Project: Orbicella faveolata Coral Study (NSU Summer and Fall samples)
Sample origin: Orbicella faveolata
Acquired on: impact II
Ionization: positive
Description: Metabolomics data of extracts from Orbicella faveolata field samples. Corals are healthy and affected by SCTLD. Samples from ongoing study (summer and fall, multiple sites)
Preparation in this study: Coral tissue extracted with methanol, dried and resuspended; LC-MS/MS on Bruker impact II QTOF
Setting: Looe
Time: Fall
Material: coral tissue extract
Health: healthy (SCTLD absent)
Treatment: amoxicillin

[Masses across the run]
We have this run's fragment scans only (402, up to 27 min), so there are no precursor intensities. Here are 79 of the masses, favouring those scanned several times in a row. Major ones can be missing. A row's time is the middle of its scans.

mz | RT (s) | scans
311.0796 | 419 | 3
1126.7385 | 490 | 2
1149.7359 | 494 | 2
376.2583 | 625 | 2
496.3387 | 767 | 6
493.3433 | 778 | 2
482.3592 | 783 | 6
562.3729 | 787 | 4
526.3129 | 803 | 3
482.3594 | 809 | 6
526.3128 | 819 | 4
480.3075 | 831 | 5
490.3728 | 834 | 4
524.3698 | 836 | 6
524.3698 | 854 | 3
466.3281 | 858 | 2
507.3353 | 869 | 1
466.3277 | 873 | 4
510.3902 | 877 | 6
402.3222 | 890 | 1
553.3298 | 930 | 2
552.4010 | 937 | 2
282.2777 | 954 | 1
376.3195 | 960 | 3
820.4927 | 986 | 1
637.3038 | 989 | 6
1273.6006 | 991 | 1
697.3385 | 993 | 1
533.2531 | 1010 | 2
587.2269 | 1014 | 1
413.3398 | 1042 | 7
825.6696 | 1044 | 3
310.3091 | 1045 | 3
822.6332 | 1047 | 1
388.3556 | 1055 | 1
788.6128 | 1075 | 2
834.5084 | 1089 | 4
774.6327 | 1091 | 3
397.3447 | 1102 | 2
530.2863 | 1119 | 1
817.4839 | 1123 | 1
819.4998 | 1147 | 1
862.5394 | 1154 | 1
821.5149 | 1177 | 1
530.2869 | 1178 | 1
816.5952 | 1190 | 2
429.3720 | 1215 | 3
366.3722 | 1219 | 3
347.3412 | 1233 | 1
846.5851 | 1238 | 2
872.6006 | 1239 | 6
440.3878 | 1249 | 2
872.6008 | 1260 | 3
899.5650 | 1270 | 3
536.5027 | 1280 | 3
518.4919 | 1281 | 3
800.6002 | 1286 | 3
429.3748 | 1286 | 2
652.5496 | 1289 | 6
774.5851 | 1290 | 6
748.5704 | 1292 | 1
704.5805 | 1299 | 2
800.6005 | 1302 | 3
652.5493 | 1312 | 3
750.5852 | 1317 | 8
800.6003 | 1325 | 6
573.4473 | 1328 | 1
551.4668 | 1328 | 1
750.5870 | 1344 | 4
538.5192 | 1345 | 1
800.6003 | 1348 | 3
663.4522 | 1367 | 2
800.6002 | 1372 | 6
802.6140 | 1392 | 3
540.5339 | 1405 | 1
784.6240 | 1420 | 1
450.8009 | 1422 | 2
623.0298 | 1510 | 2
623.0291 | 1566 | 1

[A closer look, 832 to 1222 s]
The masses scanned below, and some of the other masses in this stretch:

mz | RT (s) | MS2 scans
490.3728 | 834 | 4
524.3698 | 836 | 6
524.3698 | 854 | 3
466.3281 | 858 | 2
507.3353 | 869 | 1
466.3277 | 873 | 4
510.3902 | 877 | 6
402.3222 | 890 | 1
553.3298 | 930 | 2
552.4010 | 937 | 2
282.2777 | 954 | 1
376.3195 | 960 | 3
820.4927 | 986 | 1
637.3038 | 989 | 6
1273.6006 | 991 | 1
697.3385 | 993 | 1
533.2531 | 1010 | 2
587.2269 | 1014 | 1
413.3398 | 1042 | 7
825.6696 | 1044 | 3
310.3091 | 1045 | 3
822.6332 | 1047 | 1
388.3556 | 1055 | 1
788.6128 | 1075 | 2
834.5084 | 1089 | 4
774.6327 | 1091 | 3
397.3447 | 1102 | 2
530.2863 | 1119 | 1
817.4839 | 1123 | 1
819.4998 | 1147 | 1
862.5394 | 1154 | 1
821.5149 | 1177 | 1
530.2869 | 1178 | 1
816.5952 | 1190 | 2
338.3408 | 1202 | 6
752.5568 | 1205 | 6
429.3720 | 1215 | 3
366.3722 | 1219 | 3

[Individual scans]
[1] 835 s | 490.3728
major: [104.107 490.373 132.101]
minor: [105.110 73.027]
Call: [M+H]+ of C26H51NO7; probably LDGCC 16:0, CCCCCCCCCCCCCCCC(=O)OCC(O)COC(OCC[N+](C)(C)C)C(=O)[O-] or a near isomer.
Peak formulas, by exact mass:
104.107 = C5H14NO+
132.101 = C6H14NO2+
490.373 = C26H52NO7+ (precursor)

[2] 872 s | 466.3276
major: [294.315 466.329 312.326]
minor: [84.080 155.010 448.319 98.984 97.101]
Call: Ion C23H49NO6P+, likely [M+H]+ of C23H48NO6P; structure open. This scan alone may not settle the call.
Peak formulas, by exact mass:
84.080 = C5H10N+
98.984 = H4O4P+
155.010 = C3H8O5P+
294.315 = C20H40N+ loss of C3H9O6P
312.326 = C20H42NO+ loss of C3H7O5P
448.319 = C23H47NO5P+ loss of H2O
466.329 = C23H49NO6P+ (precursor)
Possible structures for C23H48NO6P [M+H]+ (probability):
CCCCCCCCC=CCCCCCCCCNCCOP(=O)(O)OCC(O)CO (in silico): 7%
not listed: 93%

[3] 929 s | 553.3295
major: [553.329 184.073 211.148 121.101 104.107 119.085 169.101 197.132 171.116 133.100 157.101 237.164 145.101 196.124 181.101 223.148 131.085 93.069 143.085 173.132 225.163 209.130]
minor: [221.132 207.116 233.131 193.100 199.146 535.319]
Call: Neutral losses: H2O to 535.319. Small ions: 173.132 C13H17+, 171.116 C13H15+, 169.101 C13H13+, 157.101 C12H13+, 145.101 C11H13+, 143.085 C11H11+, 133.100 C10H13+, 131.085 C10H11+, 121.101 C9H13+, 119.085 C9H11+, 104.107 C5H14NO+, 93.069 C7H9+. Formula candidates: C32H45N2O6+, score 0.09.

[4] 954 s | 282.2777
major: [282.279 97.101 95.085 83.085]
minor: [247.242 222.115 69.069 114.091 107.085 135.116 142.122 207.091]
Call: Tentatively the lipid FA 18:1 amide (C18H35NO, [M+H]+).
Peak formulas, by exact mass:
69.069 = C5H9+
83.085 = C6H11+ loss of C12H25NO
95.085 = C7H11+ loss of C11H25NO
97.101 = C7H13+ loss of C11H23NO
107.085 = C8H11+
114.091 = C6H12NO+ loss of C12H24
135.116 = C10H15+
142.122 = C8H16NO+ loss of C10H20
247.242 = C18H31+ loss of H2O + NH3
282.279 = C18H36NO+ (precursor)

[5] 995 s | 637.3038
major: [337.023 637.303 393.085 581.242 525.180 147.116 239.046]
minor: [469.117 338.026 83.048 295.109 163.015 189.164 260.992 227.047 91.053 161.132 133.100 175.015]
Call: Tentatively CC(C)(C)c1ccc(OP2(=O)OCC3(CO2)COP(=O)(Oc2ccc(C(C)(C)C)cc2C(C)(C)C)OC3)c(C(C)(C)C)c1 (C33H50O8P2, [M+H]+).
Peak formulas, by exact mass:
83.048 = C5H7O+
147.116 = C11H15+
163.015 = C5H8O4P+
239.046 = C11H12O4P+
393.085 = C15H23O8P2+
469.117 = C21H27O8P2+ loss of C12H24
525.180 = C25H35O8P2+ loss of C8H16
581.242 = C29H43O8P2+ loss of C4H8
637.303 = C33H51O8P2+ (precursor)
Possible structures for C33H50O8P2 [M+H]+ (probability):
CC(C)(C)c1ccc(OP2(=O)OCC3(CO2)COP(=O)(Oc2ccc(C(C)(C)C)cc2C(C)(C)C)OC3)c(C(C)(C)C)c1: 63%
not listed: 37%

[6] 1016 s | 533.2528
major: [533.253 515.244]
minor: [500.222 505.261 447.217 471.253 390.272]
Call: Ion C33H33N4O3+, likely [M+H]+ of C33H32N4O3; structure open.
Peak formulas, by exact mass:
447.217 = C29H27N4O+ loss of C4H6O2
471.253 = C32H31N4+ loss of CH2O3
500.222 = C32H28N4O2+•
505.261 = C32H33N4O2+ loss of CO
515.244 = C33H31N4O2+ loss of H2O
533.253 = C33H33N4O3+ (precursor)

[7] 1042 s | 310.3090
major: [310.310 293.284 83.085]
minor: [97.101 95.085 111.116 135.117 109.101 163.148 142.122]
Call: Ion C20H40NO+, likely [M+H]+ of C20H39NO; structure open.
Peak formulas, by exact mass:
83.085 = C6H11+
95.085 = C7H11+
97.101 = C7H13+
109.101 = C8H13+
111.116 = C8H15+ loss of C12H25NO
135.117 = C10H15+
142.122 = C8H16NO+ loss of C12H24
163.148 = C12H19+
293.284 = C20H37O+ loss of NH3
310.310 = C20H40NO+ (precursor)

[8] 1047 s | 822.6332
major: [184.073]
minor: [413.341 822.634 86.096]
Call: Ion C48H89NO7P+, likely [M+H]+ of C48H88NO7P; structure open. Class: Glycerophospholipids.
Peak formulas, by exact mass:
413.341 = C28H45O2+
822.634 = C48H89NO7P+ (precursor)

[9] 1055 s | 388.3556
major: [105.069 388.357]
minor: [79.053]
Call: Ion formula probably C26H46NO+.
Peak formulas, by exact mass:
79.053 = C6H7+
105.069 = C8H9+
388.357 = C26H46NO+ (precursor)

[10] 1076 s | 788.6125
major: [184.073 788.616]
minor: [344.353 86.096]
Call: Ion C44H87NO8P+, likely [M+H]+ of C44H86NO8P; structure open. Class: Glycerophospholipids.
Peak formulas, by exact mass:
344.353 = C21H46NO2+
788.616 = C44H87NO8P+ (precursor)

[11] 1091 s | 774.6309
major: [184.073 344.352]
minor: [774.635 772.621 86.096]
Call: Ion C44H89NO7P+, likely [M+H]+ of C44H88NO7P; structure open. Class: Glycerophospholipids. This scan alone may not settle the call.
Peak formulas, by exact mass:
86.096 = C5H12N+
344.352 = C21H46NO2+
774.635 = C44H89NO7P+ (precursor)

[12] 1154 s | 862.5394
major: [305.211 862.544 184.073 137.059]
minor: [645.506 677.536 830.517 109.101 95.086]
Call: Ion formula probably C44H81NO13P+.
Peak formulas, by exact mass:
137.059 = C8H9O2+
305.211 = C19H29O3+
645.506 = C40H69O6+
677.536 = C41H73O7+ loss of C3H8NO6P
830.517 = C43H77NO12P+ loss of CH4O
862.544 = C44H81NO13P+ (precursor)
Possible structures for C44H80NO13P [M+H]+ (probability):
CCCCCCCCCCCCCCCCCC(=O)OCC(COP(=O)(O)OCC(N)C(=O)O)OC(=O)CCCCCCC1C(O)CC(=O)C1C=CC(O)CCCCC: 7%
CCCCCCCCCCCCCCCCCC(=O)OC(COC(=O)CCCCCCC1C(=O)CC(O)C1C=CC(O)CCCCC)COP(=O)(O)OCC(N)C(=O)O: 5%
not listed: 88%

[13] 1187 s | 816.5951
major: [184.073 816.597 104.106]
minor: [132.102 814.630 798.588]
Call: Small ions: 132.102 C6H14NO2+, 104.106 C5H14NO+.

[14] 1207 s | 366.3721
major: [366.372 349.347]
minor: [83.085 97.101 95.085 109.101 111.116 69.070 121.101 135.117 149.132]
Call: Ion formula C24H48NO+; adduct and structure open.
Peak formulas, by exact mass:
69.070 = C5H9+
83.085 = C6H11+
95.085 = C7H11+
97.101 = C7H13+
109.101 = C8H13+
111.116 = C8H15+
121.101 = C9H13+
135.117 = C10H15+
149.132 = C11H17+
349.347 = C24H45O+ loss of NH3
366.372 = C24H48NO+ (precursor)

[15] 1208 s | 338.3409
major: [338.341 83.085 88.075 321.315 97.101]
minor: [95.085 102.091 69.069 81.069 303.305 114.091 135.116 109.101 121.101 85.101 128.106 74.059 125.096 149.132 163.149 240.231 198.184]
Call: Ion C22H44NO+, likely [M+H]+ of C22H43NO; structure open. Class: Fatty Acyls.
Peak formulas, by exact mass:
69.069 = C5H9+
74.059 = C3H8NO+
81.069 = C6H9+
83.085 = C6H11+
85.101 = C6H13+
88.075 = C4H10NO+
95.085 = C7H11+
97.101 = C7H13+
102.091 = C5H12NO+
109.101 = C8H13+
114.091 = C6H12NO+
121.101 = C9H13+
125.096 = C8H13O+
128.106 = C7H14NO+
135.116 = C10H15+
149.132 = C11H17+
198.184 = C12H24NO+ loss of C10H20
240.231 = C15H30NO+ loss of C7H14
303.305 = C22H39+ loss of H2O + NH3
321.315 = C22H41O+ loss of NH3
338.341 = C22H44NO+ (precursor)

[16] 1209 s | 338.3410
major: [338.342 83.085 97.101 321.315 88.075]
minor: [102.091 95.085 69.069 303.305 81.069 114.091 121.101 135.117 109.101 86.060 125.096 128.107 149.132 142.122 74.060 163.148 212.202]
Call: Ion C22H44NO+, likely [M+H]+ of C22H43NO; structure open. Class: Fatty Acyls.
Peak formulas, by exact mass:
69.069 = C5H9+
74.060 = C3H8NO+
81.069 = C6H9+
83.085 = C6H11+
86.060 = C4H8NO+
88.075 = C4H10NO+
95.085 = C7H11+
97.101 = C7H13+
102.091 = C5H12NO+
109.101 = C8H13+
114.091 = C6H12NO+
121.101 = C9H13+
125.096 = C8H13O+
128.107 = C7H14NO+
135.117 = C10H15+
142.122 = C8H16NO+ loss of C14H28
149.132 = C11H17+
163.148 = C12H19+
303.305 = C22H39+ loss of H2O + NH3
321.315 = C22H41O+ loss of NH3
338.342 = C22H44NO+ (precursor)

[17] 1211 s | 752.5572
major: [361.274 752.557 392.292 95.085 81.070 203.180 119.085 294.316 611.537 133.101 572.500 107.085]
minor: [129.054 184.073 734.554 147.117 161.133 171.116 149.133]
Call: Ion formula C43H79NO7P+; adduct and structure open. Class: Glycerophospholipids.
Peak formulas, by exact mass:
81.070 = C6H9+
95.085 = C7H11+
107.085 = C8H11+
119.085 = C9H11+
129.054 = C6H9O3+
133.101 = C10H13+
147.117 = C11H15+
161.133 = C12H17+
171.116 = C13H15+
203.180 = C15H23+
294.316 = C20H40N+
361.274 = C23H37O3+
572.500 = C37H66NO3+ loss of C6H13O4P
611.537 = C41H71O3+ loss of C2H8NO4P
752.557 = C43H79NO7P+ (precursor)

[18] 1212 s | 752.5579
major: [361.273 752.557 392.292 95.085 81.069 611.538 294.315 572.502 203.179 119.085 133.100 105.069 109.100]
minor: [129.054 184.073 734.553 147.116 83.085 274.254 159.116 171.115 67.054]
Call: Ion formula C43H79NO7P+; adduct and structure open. Class: Glycerophospholipids.
Peak formulas, by exact mass:
67.054 = C5H7+
81.069 = C6H9+
83.085 = C6H11+
95.085 = C7H11+
105.069 = C8H9+
109.100 = C8H13+
119.085 = C9H11+
129.054 = C6H9O3+
133.100 = C10H13+
147.116 = C11H15+
159.116 = C12H15+
203.179 = C15H23+
274.254 = C19H32N+
294.315 = C20H40N+
361.273 = C23H37O3+
572.502 = C37H66NO3+ loss of C6H13O4P
611.538 = C41H71O3+ loss of C2H8NO4P
752.557 = C43H79NO7P+ (precursor)

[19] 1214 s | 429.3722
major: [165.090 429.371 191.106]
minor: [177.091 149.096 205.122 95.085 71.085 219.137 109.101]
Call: Ion formula C29H49O2+; adduct and structure open. Class: Prenol lipids.
Peak formulas, by exact mass:
149.096 = C10H13O+
165.090 = C10H13O2+
177.091 = C11H13O2+
191.106 = C12H15O2+
205.122 = C13H17O2+
429.371 = C29H49O2+ (precursor)

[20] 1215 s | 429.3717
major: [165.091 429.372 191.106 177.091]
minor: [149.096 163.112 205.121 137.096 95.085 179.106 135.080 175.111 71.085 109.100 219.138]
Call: Ion formula probably C29H49O2+.
Peak formulas, by exact mass:
137.096 = C9H13O+
149.096 = C10H13O+
163.112 = C11H15O+
165.091 = C10H13O2+
177.091 = C11H13O2+
191.106 = C12H15O2+
205.121 = C13H17O2+
429.372 = C29H49O2+ (precursor)

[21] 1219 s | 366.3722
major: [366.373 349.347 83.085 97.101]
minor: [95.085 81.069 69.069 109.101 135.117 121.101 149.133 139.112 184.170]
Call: Ion C24H48NO+, likely [M+H]+ of C24H47NO; structure open.
Peak formulas, by exact mass:
69.069 = C5H9+
81.069 = C6H9+
83.085 = C6H11+
95.085 = C7H11+
97.101 = C7H13+
109.101 = C8H13+
121.101 = C9H13+
135.117 = C10H15+
139.112 = C9H15O+
149.133 = C11H17+
184.170 = C11H22NO+ loss of C13H26
349.347 = C24H45O+ loss of NH3
366.373 = C24H48NO+ (precursor)

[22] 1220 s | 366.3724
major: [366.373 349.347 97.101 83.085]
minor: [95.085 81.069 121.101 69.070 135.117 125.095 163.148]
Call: Ion formula C24H48NO+; adduct and structure open.
Peak formulas, by exact mass:
69.070 = C5H9+
81.069 = C6H9+
83.085 = C6H11+
95.085 = C7H11+
97.101 = C7H13+
121.101 = C9H13+
125.095 = C8H13O+
135.117 = C10H15+
163.148 = C12H19+
349.347 = C24H45O+ loss of NH3
366.373 = C24H48NO+ (precursor)

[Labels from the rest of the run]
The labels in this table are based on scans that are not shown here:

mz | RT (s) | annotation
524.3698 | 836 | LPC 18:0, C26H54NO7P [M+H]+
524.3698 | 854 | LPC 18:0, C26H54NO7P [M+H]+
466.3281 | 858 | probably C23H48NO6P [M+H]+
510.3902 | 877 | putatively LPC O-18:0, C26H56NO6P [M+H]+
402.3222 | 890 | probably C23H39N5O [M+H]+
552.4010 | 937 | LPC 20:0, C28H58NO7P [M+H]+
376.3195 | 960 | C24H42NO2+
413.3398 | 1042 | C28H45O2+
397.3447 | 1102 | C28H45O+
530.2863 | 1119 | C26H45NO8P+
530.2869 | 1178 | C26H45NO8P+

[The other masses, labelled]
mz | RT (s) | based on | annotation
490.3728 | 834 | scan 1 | likely LDGCC 16:0 or an isomer, C26H51NO7 [M+H]+
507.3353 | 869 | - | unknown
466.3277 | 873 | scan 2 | probably C23H48NO6P [M+H]+
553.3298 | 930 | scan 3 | unknown
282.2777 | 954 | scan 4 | tentatively FA 18:1 amide, C18H35NO [M+H]+, usually a lab contaminant
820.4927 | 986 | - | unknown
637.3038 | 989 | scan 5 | tentatively CC(C)(C)c1ccc(OP2(=O)OCC3(CO2)COP(=O)(Oc2ccc(C(C)(C)C)cc2C(C)(C)C)OC3)c(C(C)(C)C)c1, C33H50O8P2 [M+H]+, usually a lab contaminant
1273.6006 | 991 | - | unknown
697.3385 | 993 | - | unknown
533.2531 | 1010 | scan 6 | probably C33H32N4O3 [M+H]+
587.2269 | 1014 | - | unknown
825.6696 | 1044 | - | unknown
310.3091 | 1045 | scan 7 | probably C20H39NO [M+H]+
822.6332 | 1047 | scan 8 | probably C48H88NO7P [M+H]+
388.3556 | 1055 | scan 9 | tentatively C26H46NO+
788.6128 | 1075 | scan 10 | probably C44H86NO8P [M+H]+
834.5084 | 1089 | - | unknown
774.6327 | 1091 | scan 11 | probably C44H88NO7P [M+H]+
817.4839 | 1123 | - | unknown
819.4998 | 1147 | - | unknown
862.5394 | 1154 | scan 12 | tentatively C44H81NO13P+
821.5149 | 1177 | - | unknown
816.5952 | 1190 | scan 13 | unknown
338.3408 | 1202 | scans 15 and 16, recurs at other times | probably C22H43NO [M+H]+ (perhaps background, or a peak's tail)
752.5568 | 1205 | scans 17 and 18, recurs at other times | C43H79NO7P+ (perhaps background, or a peak's tail)
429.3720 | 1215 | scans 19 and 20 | C29H49O2+
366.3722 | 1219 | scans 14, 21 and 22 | probably C24H47NO [M+H]+